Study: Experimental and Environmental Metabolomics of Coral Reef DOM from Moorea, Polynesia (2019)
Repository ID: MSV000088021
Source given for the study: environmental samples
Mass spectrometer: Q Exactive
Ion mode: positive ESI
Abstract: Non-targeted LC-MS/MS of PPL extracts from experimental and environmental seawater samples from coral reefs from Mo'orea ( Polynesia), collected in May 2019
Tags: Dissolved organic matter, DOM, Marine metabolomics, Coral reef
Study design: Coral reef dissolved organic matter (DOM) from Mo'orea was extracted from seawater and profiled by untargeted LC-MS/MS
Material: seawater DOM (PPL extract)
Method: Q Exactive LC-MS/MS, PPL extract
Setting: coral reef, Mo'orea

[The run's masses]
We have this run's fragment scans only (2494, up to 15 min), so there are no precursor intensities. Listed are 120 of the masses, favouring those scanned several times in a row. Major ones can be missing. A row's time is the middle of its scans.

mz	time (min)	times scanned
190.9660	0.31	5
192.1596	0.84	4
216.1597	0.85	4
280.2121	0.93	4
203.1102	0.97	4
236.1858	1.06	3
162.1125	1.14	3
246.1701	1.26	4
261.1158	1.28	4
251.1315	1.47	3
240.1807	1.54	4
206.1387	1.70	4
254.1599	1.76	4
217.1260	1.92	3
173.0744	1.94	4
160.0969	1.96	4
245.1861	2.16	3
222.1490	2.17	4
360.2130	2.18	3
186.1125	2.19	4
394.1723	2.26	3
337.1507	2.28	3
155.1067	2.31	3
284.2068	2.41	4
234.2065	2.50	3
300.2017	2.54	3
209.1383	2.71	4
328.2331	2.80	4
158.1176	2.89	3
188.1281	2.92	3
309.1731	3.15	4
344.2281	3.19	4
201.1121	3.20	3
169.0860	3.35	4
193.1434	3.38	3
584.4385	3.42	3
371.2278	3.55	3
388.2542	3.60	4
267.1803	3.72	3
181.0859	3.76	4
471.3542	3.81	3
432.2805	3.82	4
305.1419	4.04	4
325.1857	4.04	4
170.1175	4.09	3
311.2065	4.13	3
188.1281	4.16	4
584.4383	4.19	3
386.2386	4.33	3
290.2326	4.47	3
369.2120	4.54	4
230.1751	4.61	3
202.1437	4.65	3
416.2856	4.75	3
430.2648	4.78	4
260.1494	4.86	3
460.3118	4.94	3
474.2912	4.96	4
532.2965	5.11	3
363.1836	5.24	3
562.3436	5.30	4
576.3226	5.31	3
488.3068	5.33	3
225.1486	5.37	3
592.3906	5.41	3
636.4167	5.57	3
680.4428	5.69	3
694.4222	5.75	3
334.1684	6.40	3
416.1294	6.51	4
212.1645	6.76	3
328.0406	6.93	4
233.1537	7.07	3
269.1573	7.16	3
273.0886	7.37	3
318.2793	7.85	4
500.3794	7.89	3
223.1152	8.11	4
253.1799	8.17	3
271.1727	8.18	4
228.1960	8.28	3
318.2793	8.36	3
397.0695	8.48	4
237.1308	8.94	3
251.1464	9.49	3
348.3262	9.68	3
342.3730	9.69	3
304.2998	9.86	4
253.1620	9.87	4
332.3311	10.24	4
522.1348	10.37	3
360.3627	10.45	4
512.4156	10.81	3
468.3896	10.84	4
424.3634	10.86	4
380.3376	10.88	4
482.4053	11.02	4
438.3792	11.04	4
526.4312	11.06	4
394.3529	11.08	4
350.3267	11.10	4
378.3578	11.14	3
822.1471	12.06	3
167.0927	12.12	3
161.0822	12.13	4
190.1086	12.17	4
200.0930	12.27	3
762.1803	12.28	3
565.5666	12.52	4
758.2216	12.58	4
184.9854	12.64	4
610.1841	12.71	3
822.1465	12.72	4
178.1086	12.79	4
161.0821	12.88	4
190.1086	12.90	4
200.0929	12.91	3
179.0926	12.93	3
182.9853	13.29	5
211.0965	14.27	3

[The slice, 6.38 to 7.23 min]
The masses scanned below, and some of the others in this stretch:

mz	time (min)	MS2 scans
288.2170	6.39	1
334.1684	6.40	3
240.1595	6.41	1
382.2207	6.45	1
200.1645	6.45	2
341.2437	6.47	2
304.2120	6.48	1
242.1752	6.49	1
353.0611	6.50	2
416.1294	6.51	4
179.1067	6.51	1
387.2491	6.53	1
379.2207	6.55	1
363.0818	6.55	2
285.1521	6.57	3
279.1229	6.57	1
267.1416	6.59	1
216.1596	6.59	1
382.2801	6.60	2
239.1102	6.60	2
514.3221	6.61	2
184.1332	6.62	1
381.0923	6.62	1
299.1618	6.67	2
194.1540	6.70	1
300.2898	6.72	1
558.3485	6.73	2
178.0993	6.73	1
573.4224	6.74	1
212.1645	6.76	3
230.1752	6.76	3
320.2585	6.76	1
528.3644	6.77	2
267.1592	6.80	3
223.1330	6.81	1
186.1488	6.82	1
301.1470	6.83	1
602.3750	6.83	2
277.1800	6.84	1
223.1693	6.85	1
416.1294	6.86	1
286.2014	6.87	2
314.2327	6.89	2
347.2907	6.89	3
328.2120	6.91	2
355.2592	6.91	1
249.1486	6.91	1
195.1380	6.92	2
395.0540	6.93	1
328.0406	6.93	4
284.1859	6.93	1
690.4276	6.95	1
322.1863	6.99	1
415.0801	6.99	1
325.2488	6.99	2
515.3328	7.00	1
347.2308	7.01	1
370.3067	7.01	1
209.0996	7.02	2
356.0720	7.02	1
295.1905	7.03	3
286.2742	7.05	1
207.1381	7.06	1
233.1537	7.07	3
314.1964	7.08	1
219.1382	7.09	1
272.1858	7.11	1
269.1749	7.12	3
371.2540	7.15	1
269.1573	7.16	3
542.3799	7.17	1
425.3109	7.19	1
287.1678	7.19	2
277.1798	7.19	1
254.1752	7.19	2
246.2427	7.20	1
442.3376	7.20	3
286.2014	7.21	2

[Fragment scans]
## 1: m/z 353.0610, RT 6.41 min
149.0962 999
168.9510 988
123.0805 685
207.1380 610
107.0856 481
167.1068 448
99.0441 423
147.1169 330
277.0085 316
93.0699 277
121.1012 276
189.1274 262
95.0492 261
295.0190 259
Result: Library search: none. No confident formula. Fragments with one fitting formula: 149.0962 C10H13O+, 147.1169 C11H15+, 123.0805 C8H11O+, 121.1012 C9H13+, 107.0856 C8H11+, 99.0441 C5H7O2+, 95.0492 C6H7O+, 93.0699 C7H9+.

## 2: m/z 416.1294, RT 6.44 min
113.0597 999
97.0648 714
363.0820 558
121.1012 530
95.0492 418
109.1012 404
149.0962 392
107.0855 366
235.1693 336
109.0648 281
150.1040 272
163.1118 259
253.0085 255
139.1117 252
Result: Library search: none. Formula candidates: C16H22N3O10+ 0.21; C12H28NNaO11P+ 0.09. Fragments with one fitting formula: 163.1118 C11H15O+, 149.0962 C10H13O+, 139.1117 C9H15O+, 121.1012 C9H13+, 113.0597 C6H9O2+, 109.1012 C8H13+, 109.0648 C7H9O+, 107.0855 C8H11+, 97.0648 C6H9O+, 95.0492 C6H7O+.

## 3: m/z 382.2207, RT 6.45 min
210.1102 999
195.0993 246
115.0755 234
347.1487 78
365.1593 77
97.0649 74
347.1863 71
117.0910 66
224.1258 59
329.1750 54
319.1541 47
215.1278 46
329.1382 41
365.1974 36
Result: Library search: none. No confident formula. Fragments with one fitting formula: 117.0910 C6H13O2+, 115.0755 C6H11O2+, 97.0649 C6H9O+.

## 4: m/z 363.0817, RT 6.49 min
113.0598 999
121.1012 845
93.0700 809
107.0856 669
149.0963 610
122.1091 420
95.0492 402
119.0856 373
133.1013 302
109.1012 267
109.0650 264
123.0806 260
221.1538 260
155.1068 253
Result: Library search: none. Formula candidates: C12H21NaO9P+ 0.17; C16H15N2O8+ 0.15; C19H20ClO3S+ 0.08. Fragments with one fitting formula: 155.1068 C9H15O2+, 149.0963 C10H13O+, 133.1013 C10H13+, 123.0806 C8H11O+, 121.1012 C9H13+, 119.0856 C9H11+, 113.0598 C6H9O2+, 109.1012 C8H13+, 109.0650 C7H9O+, 107.0856 C8H11+, 95.0492 C6H7O+, 93.0700 C7H9+.

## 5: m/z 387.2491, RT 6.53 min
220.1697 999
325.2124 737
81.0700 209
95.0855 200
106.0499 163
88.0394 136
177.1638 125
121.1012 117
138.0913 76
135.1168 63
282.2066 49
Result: Likely O=C(NC1CCC(CC2CCC(NC(=O)OCCO)CC2)CC1)OCCO (C19H34N2O6, [M+H]+).
Assigned peaks: 325.2124 = C17H29N2O4+ (loss of C2H6O2); 282.2066 = C16H28NO3+; 220.1697 = C14H22NO+; 177.1638 = C13H21+; 138.0913 = C8H12NO+; 135.1168 = C10H15+; 121.1012 = C9H13+; 106.0499 = C3H8NO3+; 95.0855 = C7H11+; 88.0394 = C3H6NO2+; 81.0700 = C6H9+
Candidates for C19H34N2O6 [M+H]+, with the chance of each: O=C(NC1CCC(CC2CCC(NC(=O)OCCO)CC2)CC1)OCCO 72%; something else 28%

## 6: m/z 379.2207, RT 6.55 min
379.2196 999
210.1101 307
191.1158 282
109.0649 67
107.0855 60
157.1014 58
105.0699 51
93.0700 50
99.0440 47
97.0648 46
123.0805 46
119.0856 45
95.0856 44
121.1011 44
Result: C18H32N2NaO5+; most likely C18H32N2O5 as [M+Na]+. No structure assigned. This ion alone may not settle the call.
Assigned peaks: 379.2196 = C18H32N2NaO5+ (precursor); 210.1101 = C9H17NNaO3+; 191.1158 = C9H16N2NaO+; 157.1014 = C12H13+; 123.0805 = C8H11O+; 121.1011 = C9H13+; 119.0856 = C9H11+; 109.0649 = C7H9O+; 107.0855 = C8H11+; 105.0699 = C8H9+; 99.0440 = C5H7O2+; 97.0648 = C6H9O+; 95.0856 = C7H11+; 93.0700 = C7H9+

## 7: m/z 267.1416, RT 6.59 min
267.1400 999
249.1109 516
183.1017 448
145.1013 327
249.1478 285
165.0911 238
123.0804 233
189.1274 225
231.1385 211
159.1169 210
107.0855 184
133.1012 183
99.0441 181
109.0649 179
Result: Best ion formula, uncertain: C15H23O2S+. This ion alone may not settle the call.
Assigned peaks: 267.1400 = C15H23O2S+ (precursor); 231.1385 = C15H19O2+; 189.1274 = C13H17O+ (loss of C2H6OS); 165.0911 = C10H13O2+; 159.1169 = C12H15+; 145.1013 = C11H13+; 133.1012 = C10H13+; 123.0804 = C8H11O+; 109.0649 = C7H9O+; 107.0855 = C8H11+; 99.0441 = C5H7O2+

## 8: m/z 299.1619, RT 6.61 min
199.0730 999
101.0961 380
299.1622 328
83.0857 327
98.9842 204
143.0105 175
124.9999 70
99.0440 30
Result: Tentative: Bis(2-butoxyethyl) hydrogen phosphate (C12H27O6P, [M+H]+), CCCCOCCOP(=O)(O)OCCOCCCC, or a close isomer.
Assigned peaks: 299.1622 = C12H28O6P+ (precursor); 199.0730 = C6H16O5P+; 143.0105 = C2H8O5P+; 101.0961 = C6H13O+; 98.9842 = H4O4P+; 83.0857 = C6H11+

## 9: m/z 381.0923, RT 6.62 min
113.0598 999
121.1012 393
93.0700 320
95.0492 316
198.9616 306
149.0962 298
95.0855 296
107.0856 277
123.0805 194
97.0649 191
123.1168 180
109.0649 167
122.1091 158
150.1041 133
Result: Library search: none. Formula candidates: C16H17N2O9+ 0.58; C18H22O5PS+ 0.28. If right, neutral C16H16N2O9, [M+H]+. Under C16H17N2O9+: fragment formulas: 149.0962 C10H13O+, 123.0805 C8H11O+, 121.1012 C9H13+, 113.0598 C6H9O2+, 109.0649 C7H9O+, 107.0856 C8H11+, 97.0649 C6H9O+, 95.0855 C7H11+, 95.0492 C6H7O+, 93.0700 C7H9+.

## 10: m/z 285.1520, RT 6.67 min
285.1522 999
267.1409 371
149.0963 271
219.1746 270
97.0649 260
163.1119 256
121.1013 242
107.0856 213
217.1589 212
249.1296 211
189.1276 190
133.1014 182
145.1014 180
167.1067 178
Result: Ion formula C15H25O3S+; adduct and structure open. This scan alone may not settle the call.
Assigned peaks: 285.1522 = C15H25O3S+ (precursor); 267.1409 = C15H23O2S+ (loss of H2O); 219.1746 = C15H23O+ (loss of H2O2S); 217.1589 = C15H21O+; 189.1276 = C13H17O+; 167.1067 = C10H15O2+; 163.1119 = C11H15O+; 149.0963 = C10H13O+; 145.1014 = C11H13+; 133.1014 = C10H13+; 121.1013 = C9H13+; 107.0856 = C8H11+; 97.0649 = C6H9O+

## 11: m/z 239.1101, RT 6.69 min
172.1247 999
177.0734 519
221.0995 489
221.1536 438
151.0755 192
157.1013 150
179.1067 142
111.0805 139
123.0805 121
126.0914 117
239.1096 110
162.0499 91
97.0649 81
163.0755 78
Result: C13H19O2S+; most likely C13H18O2S as [M+H]+. No structure assigned.
Assigned peaks: 239.1096 = C13H19O2S+ (precursor); 221.0995 = C13H17OS+ (loss of H2O); 179.1067 = C11H15O2+ (loss of C2H4S); 177.0734 = C11H13S+ (loss of C2H6O2); 172.1247 = C13H16+•; 163.0755 = C10H11O2+ (loss of C3H8S); 157.1013 = C12H13+; 151.0755 = C9H11O2+ (loss of C4H8S); 123.0805 = C8H11O+; 111.0805 = C7H11O+; 97.0649 = C6H9O+

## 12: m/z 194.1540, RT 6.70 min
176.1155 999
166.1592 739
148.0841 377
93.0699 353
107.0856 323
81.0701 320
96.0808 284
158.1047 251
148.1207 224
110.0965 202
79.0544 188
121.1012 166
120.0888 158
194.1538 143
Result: Ion formula C12H20NO+; adduct and structure open.
Assigned peaks: 194.1538 = C12H20NO+ (precursor); 166.1592 = C11H20N+ (loss of CO); 121.1012 = C9H13+ (loss of C3H7NO); 110.0965 = C7H12N+ (loss of C5H8O); 107.0856 = C8H11+ (loss of C4H9NO); 96.0808 = C6H10N+ (loss of C6H10O); 93.0699 = C7H9+; 81.0701 = C6H9+; 79.0544 = C6H7+

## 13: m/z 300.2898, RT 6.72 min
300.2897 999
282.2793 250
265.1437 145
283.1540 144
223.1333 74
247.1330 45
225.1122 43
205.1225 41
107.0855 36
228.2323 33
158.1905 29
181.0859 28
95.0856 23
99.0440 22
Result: Ion formula C18H38NO2+; adduct and structure open. May be an in-source fragment.

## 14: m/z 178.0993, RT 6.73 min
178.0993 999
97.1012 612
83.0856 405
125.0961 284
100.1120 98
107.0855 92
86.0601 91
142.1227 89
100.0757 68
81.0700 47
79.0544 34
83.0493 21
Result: Tentatively 8-chlorooctanamide, NC(=O)CCCCCCCCl (C8H16ClNO, [M+H]+).
Assigned peaks: 178.0993 = C8H17ClNO+ (precursor); 142.1227 = C8H16NO+ (loss of HCl); 100.1120 = C6H14N+ (loss of C2H3ClO); 100.0757 = C5H10NO+ (loss of C3H7Cl); 97.1012 = C7H13+ (loss of CH4ClNO); 86.0601 = C4H8NO+ (loss of C4H9Cl); 83.0856 = C6H11+ (loss of C2H6ClNO); 81.0700 = C6H9+; 79.0544 = C6H7+
Candidates for C8H16ClNO [M+H]+, with the chance of each: 8-chlorooctanamide, NC(=O)CCCCCCCCl 64%; something else 36%

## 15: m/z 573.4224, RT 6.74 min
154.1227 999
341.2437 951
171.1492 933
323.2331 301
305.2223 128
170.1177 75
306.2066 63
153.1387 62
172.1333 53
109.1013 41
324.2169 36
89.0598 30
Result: Best ion formula, uncertain: C29H57N4O7+.
Assigned peaks: 341.2437 = C18H33N2O4+; 323.2331 = C18H31N2O3+; 306.2066 = C18H28NO3+; 305.2223 = C18H29N2O2+; 172.1333 = C9H18NO2+; 171.1492 = C9H19N2O+; 170.1177 = C9H16NO2+; 154.1227 = C9H16NO+; 153.1387 = C9H17N2+; 109.1013 = C8H13+

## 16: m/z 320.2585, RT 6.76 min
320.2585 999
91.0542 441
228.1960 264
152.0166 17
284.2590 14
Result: Ion formula C20H34NO2+; adduct and structure open.
Assigned peaks: 320.2585 = C20H34NO2+ (precursor); 228.1960 = C13H26NO2+ (loss of C7H8); 91.0542 = C7H7+

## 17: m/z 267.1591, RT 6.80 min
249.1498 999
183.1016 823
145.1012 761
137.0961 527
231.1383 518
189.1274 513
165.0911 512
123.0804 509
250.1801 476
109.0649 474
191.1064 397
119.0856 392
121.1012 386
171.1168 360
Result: Ion formula C15H23O4+; adduct and structure open.
Assigned peaks: 231.1383 = C15H19O2+ (loss of 2 H2O); 191.1064 = C12H15O2+ (loss of C3H8O2); 189.1274 = C13H17O+ (loss of C2H6O3); 183.1016 = C10H15O3+ (loss of C5H8O); 171.1168 = C13H15+; 165.0911 = C10H13O2+; 145.1012 = C11H13+; 137.0961 = C9H13O+; 123.0804 = C8H11O+; 121.1012 = C9H13+; 119.0856 = C9H11+; 109.0649 = C7H9O+

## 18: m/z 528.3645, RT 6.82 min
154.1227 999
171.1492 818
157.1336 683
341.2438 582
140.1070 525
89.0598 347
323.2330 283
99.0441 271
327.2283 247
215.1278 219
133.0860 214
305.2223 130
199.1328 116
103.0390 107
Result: C27H50N3O7+; most likely C27H49N3O7 as [M+H]+. No structure assigned.
Assigned peaks: 341.2438 = C18H33N2O4+; 327.2283 = C17H31N2O4+; 323.2330 = C18H31N2O3+; 305.2223 = C18H29N2O2+; 215.1278 = C11H19O4+; 199.1328 = C11H19O3+; 171.1492 = C9H19N2O+; 157.1336 = C8H17N2O+; 154.1227 = C9H16NO+; 140.1070 = C8H14NO+; 103.0390 = C4H7O3+; 99.0441 = C5H7O2+

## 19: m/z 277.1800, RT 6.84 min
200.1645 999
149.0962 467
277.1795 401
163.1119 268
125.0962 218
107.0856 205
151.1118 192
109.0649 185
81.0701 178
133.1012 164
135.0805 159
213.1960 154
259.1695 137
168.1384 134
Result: C17H25O3+; most likely C17H24O3 as [M+H]+. No structure assigned.
Assigned peaks: 277.1795 = C17H25O3+ (precursor); 259.1695 = C17H23O2+ (loss of H2O); 163.1119 = C11H15O+; 151.1118 = C10H15O+; 149.0962 = C10H13O+; 135.0805 = C9H11O+; 133.1012 = C10H13+; 125.0962 = C8H13O+; 109.0649 = C7H9O+; 107.0856 = C8H11+; 81.0701 = C6H9+

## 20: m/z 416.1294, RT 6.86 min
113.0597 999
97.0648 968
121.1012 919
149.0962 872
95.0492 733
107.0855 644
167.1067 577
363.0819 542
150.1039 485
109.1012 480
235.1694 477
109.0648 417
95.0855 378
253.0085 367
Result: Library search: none. Formula candidates: C12H28NNaO11P+ 0.11. Fragments with one fitting formula: 167.1067 C10H15O2+, 149.0962 C10H13O+, 121.1012 C9H13+, 113.0597 C6H9O2+, 109.1012 C8H13+, 109.0648 C7H9O+, 107.0855 C8H11+, 97.0648 C6H9O+, 95.0855 C7H11+, 95.0492 C6H7O+.

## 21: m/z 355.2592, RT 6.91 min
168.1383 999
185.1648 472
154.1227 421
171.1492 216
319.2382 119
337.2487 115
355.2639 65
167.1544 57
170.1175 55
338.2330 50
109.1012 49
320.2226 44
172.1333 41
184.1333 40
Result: Ion formula C19H35N2O4+; adduct and structure open.
Assigned peaks: 338.2330 = C19H32NO4+ (loss of NH3); 337.2487 = C19H33N2O3+ (loss of H2O); 320.2226 = C19H30NO3+ (loss of H2O + NH3); 319.2382 = C19H31N2O2+ (loss of 2 H2O); 185.1648 = C10H21N2O+; 184.1333 = C10H18NO2+; 172.1333 = C9H18NO2+; 171.1492 = C9H19N2O+; 170.1175 = C9H16NO2+; 168.1383 = C10H18NO+; 167.1544 = C10H19N2+; 154.1227 = C9H16NO+; 109.1012 = C8H13+

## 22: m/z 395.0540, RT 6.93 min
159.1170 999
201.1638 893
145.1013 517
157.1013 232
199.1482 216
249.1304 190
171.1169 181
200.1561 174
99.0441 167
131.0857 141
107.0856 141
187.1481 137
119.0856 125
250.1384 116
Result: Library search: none. No confident formula. Fragments with one fitting formula: 171.1169 C13H15+, 159.1170 C12H15+, 157.1013 C12H13+, 145.1013 C11H13+, 131.0857 C10H11+, 119.0856 C9H11+, 107.0856 C8H11+, 99.0441 C5H7O2+.

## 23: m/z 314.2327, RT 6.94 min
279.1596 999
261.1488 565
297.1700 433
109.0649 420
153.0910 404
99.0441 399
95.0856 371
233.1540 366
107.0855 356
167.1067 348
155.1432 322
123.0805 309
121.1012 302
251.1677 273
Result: Best ion formula, uncertain: C17H32NO4+.
Assigned peaks: 233.1540 = C15H21O2+; 167.1067 = C10H15O2+; 155.1432 = C10H19O+; 153.0910 = C9H13O2+; 123.0805 = C8H11O+; 121.1012 = C9H13+; 109.0649 = C7H9O+; 107.0855 = C8H11+; 99.0441 = C5H7O2+; 95.0856 = C7H11+

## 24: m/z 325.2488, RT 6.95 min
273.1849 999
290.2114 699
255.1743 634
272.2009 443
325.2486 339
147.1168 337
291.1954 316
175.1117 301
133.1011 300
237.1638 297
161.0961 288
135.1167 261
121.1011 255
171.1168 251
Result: C18H33N2O3+; most likely C18H32N2O3 as [M+H]+. No structure assigned. This scan alone may not settle the call.
Assigned peaks: 325.2486 = C18H33N2O3+ (precursor); 290.2114 = C18H28NO2+ (loss of H2O + NH3); 272.2009 = C18H26NO+ (loss of 2 H2O + NH3); 175.1117 = C12H15O+; 171.1168 = C13H15+; 161.0961 = C11H13O+; 147.1168 = C11H15+; 135.1167 = C10H15+; 133.1011 = C10H13+; 121.1011 = C9H13+

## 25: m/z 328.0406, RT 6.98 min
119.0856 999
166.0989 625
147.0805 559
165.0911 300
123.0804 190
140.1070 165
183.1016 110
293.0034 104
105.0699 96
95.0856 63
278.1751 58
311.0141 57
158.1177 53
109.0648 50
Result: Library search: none. Formula candidates: C14H15ClNO4S+ 0.37. Losses from the precursor: H2O + NH3 to 293.0034. Fragments with one fitting formula: 123.0804 C8H11O+, 119.0856 C9H11+, 105.0699 C8H9+, 95.0856 C7H11+.

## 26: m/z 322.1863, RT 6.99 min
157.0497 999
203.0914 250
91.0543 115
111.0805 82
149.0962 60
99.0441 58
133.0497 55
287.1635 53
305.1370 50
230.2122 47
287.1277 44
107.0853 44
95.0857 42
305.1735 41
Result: C14H28NO7+; most likely C14H24O7 as [M+NH4]+. No structure assigned.
Assigned peaks: 203.0914 = C9H15O5+; 157.0497 = C7H9O4+; 149.0962 = C10H13O+; 133.0497 = C5H9O4+; 111.0805 = C7H11O+; 107.0853 = C8H11+; 99.0441 = C5H7O2+; 95.0857 = C7H11+; 91.0543 = C7H7+

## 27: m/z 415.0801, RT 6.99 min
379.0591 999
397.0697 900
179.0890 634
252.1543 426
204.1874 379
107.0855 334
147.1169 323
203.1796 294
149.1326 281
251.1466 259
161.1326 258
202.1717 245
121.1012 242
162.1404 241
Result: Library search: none. Formula candidates: C16H24BrN4O2S+ 0.23; C16H19N2O9S+ 0.19. Losses from the precursor: H2O to 397.0697, 2 H2O to 379.0591. Fragments with one fitting formula: 161.1326 C12H17+, 149.1326 C11H17+, 147.1169 C11H15+, 121.1012 C9H13+, 107.0855 C8H11+.

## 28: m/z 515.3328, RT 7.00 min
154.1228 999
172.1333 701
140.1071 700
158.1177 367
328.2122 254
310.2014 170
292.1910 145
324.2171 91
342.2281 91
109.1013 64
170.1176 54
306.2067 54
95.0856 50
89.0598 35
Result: C26H47N2O8+; most likely C26H46N2O8 as [M+H]+. No structure assigned.
Assigned peaks: 342.2281 = C18H32NO5+; 328.2122 = C17H30NO5+; 324.2171 = C18H30NO4+; 310.2014 = C17H28NO4+; 306.2067 = C18H28NO3+; 292.1910 = C17H26NO3+; 172.1333 = C9H18NO2+; 170.1176 = C9H16NO2+; 158.1177 = C8H16NO2+; 154.1228 = C9H16NO+; 140.1071 = C8H14NO+; 109.1013 = C8H13+; 95.0856 = C7H11+

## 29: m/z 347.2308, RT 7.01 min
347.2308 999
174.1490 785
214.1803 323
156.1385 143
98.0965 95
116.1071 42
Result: Elutes with scan 24, and the two masses fit one molecule, C18H32N2O3, as [M+H]+ there and [M+Na]+ here. That would make the ion C18H32N2NaO3+.
Assigned peaks: 347.2308 = C18H32N2NaO3+ (precursor); 214.1803 = C12H24NO2+; 174.1490 = C9H20NO2+; 156.1385 = C9H18NO+; 116.1071 = C6H14NO+; 98.0965 = C6H12N+

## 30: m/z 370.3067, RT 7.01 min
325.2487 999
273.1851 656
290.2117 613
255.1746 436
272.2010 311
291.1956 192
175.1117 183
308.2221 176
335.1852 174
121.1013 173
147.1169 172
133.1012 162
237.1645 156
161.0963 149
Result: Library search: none. No confident formula. Losses from the precursor: C2H7N to 325.2487. Fragments with one fitting formula: 147.1169 C11H15+, 133.1012 C10H13+, 121.1013 C9H13+.

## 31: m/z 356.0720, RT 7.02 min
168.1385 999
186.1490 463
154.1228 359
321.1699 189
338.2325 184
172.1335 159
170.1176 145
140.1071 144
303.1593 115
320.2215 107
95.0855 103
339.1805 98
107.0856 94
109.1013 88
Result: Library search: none. No confident formula. Fragments with one fitting formula: 154.1228 C9H16NO+, 140.1071 C8H14NO+, 109.1013 C8H13+, 107.0856 C8H11+, 95.0855 C7H11+.

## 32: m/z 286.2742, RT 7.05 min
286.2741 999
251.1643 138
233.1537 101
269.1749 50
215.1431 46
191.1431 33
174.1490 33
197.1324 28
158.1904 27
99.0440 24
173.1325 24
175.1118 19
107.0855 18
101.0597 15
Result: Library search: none. No confident formula. Fragments with one fitting formula: 174.1490 C9H20NO2+, 158.1904 C10H24N+, 101.0597 C5H9O2+.

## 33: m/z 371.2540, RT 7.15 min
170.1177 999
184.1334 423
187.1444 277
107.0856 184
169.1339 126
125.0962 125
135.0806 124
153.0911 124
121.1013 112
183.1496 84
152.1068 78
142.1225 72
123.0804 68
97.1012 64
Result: Best ion formula, uncertain: C19H35N2O5+.
Assigned peaks: 187.1444 = C9H19N2O2+; 184.1334 = C10H18NO2+; 183.1496 = C10H19N2O+; 170.1177 = C9H16NO2+; 169.1339 = C9H17N2O+; 153.0911 = C9H13O2+; 152.1068 = C9H14NO+; 142.1225 = C8H16NO+; 135.0806 = C9H11O+; 125.0962 = C8H13O+; 123.0804 = C8H11O+; 121.1013 = C9H13+; 107.0856 = C8H11+; 97.1012 = C7H13+

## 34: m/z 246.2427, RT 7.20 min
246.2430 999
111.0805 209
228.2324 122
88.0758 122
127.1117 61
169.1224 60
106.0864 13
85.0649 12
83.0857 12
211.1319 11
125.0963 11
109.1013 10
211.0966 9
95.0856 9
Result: Ion formula C14H32NO2+; adduct and structure open.
Assigned peaks: 246.2430 = C14H32NO2+ (precursor); 228.2324 = C14H30NO+ (loss of H2O); 127.1117 = C8H15O+; 125.0963 = C8H13O+; 111.0805 = C7H11O+; 109.1013 = C8H13+; 95.0856 = C7H11+; 85.0649 = C5H9O+; 83.0857 = C6H11+

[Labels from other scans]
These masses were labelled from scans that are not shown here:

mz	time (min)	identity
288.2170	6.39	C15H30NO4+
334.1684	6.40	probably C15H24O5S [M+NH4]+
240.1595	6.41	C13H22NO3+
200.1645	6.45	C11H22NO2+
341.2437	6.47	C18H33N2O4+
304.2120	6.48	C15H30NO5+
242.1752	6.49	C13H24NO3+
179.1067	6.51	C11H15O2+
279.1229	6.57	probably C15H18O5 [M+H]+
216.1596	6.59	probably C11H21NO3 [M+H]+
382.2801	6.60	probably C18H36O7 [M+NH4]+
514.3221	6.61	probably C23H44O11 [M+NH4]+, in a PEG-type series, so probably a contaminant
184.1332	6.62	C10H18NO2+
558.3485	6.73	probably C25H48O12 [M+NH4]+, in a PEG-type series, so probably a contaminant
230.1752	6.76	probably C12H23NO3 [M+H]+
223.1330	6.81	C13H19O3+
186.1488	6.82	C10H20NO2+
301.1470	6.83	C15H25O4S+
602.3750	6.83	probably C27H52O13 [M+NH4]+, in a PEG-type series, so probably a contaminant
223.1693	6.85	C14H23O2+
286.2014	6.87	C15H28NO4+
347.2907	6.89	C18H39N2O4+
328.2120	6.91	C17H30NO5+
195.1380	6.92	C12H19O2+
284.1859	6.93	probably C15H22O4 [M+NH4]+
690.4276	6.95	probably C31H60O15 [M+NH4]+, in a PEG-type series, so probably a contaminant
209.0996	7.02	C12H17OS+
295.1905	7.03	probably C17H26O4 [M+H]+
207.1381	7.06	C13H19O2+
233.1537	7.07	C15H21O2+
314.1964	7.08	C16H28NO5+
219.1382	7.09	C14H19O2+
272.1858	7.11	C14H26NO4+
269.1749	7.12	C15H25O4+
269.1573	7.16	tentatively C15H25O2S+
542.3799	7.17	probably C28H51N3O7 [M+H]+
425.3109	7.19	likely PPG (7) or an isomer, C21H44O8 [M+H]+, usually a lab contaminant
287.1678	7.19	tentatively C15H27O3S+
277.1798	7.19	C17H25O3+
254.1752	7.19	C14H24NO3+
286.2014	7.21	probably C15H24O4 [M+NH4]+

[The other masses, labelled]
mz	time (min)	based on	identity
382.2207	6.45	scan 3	unknown
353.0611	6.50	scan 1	unknown
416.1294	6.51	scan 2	unknown
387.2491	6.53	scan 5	likely O=C(NC1CCC(CC2CCC(NC(=O)OCCO)CC2)CC1)OCCO, C19H34N2O6 [M+H]+, usually a lab contaminant
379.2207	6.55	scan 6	probably C18H32N2O5 [M+Na]+
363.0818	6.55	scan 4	unknown
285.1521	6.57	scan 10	probably C15H25O3S+
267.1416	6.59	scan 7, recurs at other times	tentatively C15H23O2S+ (perhaps background, or a peak's tail)
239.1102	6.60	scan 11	probably C13H18O2S [M+H]+
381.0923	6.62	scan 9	unknown
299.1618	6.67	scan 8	tentatively Bis(2-butoxyethyl) hydrogen phosphate or an isomer, C12H27O6P [M+H]+, usually a lab contaminant
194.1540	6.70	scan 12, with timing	probably [M+H-2H2O]+ of the molecule that gives 230.1752 (C12H23NO3)
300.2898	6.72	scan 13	probably C18H38NO2+
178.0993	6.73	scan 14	tentatively 8-chlorooctanamide, C8H16ClNO [M+H]+
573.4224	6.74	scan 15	tentatively C29H57N4O7+
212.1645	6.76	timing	probably [M+H-H2O]+ of the molecule that gives 230.1752 (C12H23NO3)
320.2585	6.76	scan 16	C20H34NO2+
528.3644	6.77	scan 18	probably C27H49N3O7 [M+H]+
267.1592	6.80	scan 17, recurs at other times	C15H23O4+ (perhaps background, or a peak's tail)
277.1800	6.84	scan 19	probably C17H24O3 [M+H]+
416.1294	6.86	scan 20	unknown
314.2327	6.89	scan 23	tentatively C17H32NO4+
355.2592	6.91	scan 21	C19H35N2O4+
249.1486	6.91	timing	probably [M+H-H2O]+ of the molecule that gives 284.1859 (C15H22O4)
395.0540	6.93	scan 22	unknown
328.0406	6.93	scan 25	unknown
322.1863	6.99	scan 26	probably C14H24O7 [M+NH4]+
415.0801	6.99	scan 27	unknown
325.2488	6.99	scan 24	probably C18H32N2O3 [M+H]+
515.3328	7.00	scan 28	probably C26H46N2O8 [M+H]+
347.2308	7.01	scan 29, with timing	probably [M+Na]+ of the molecule that gives 325.2488 (C18H32N2O3)
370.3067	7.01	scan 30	unknown
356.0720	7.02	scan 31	unknown
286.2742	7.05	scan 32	unknown
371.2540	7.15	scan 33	tentatively C19H35N2O5+
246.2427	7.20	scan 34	C14H32NO2+
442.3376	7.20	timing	probably [M+NH4]+ of the molecule that gives 425.3109 (likely PPG (7) or an isomer), usually a lab contaminant

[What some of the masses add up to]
- At 6.76 min, 3 masses probably come from one molecule, C12H23NO3: 230.1752 [M+H]+, 212.1645 [M+H-H2O]+ and 194.1540 [M+H-2H2O]+.
- At 6.93 min, 2 masses probably come from one molecule, C15H22O4: 284.1859 [M+NH4]+ and 249.1486 [M+H-H2O]+.
- At 6.99 min, 2 masses probably come from one molecule, C18H32N2O3: 325.2488 [M+H]+ and 347.2308 [M+Na]+.
- At 7.19 min, 2 masses probably come from one molecule, likely PPG (7) or an isomer (C21H44O8), usually a lab contaminant: 425.3109 [M+H]+ and 442.3376 [M+NH4]+.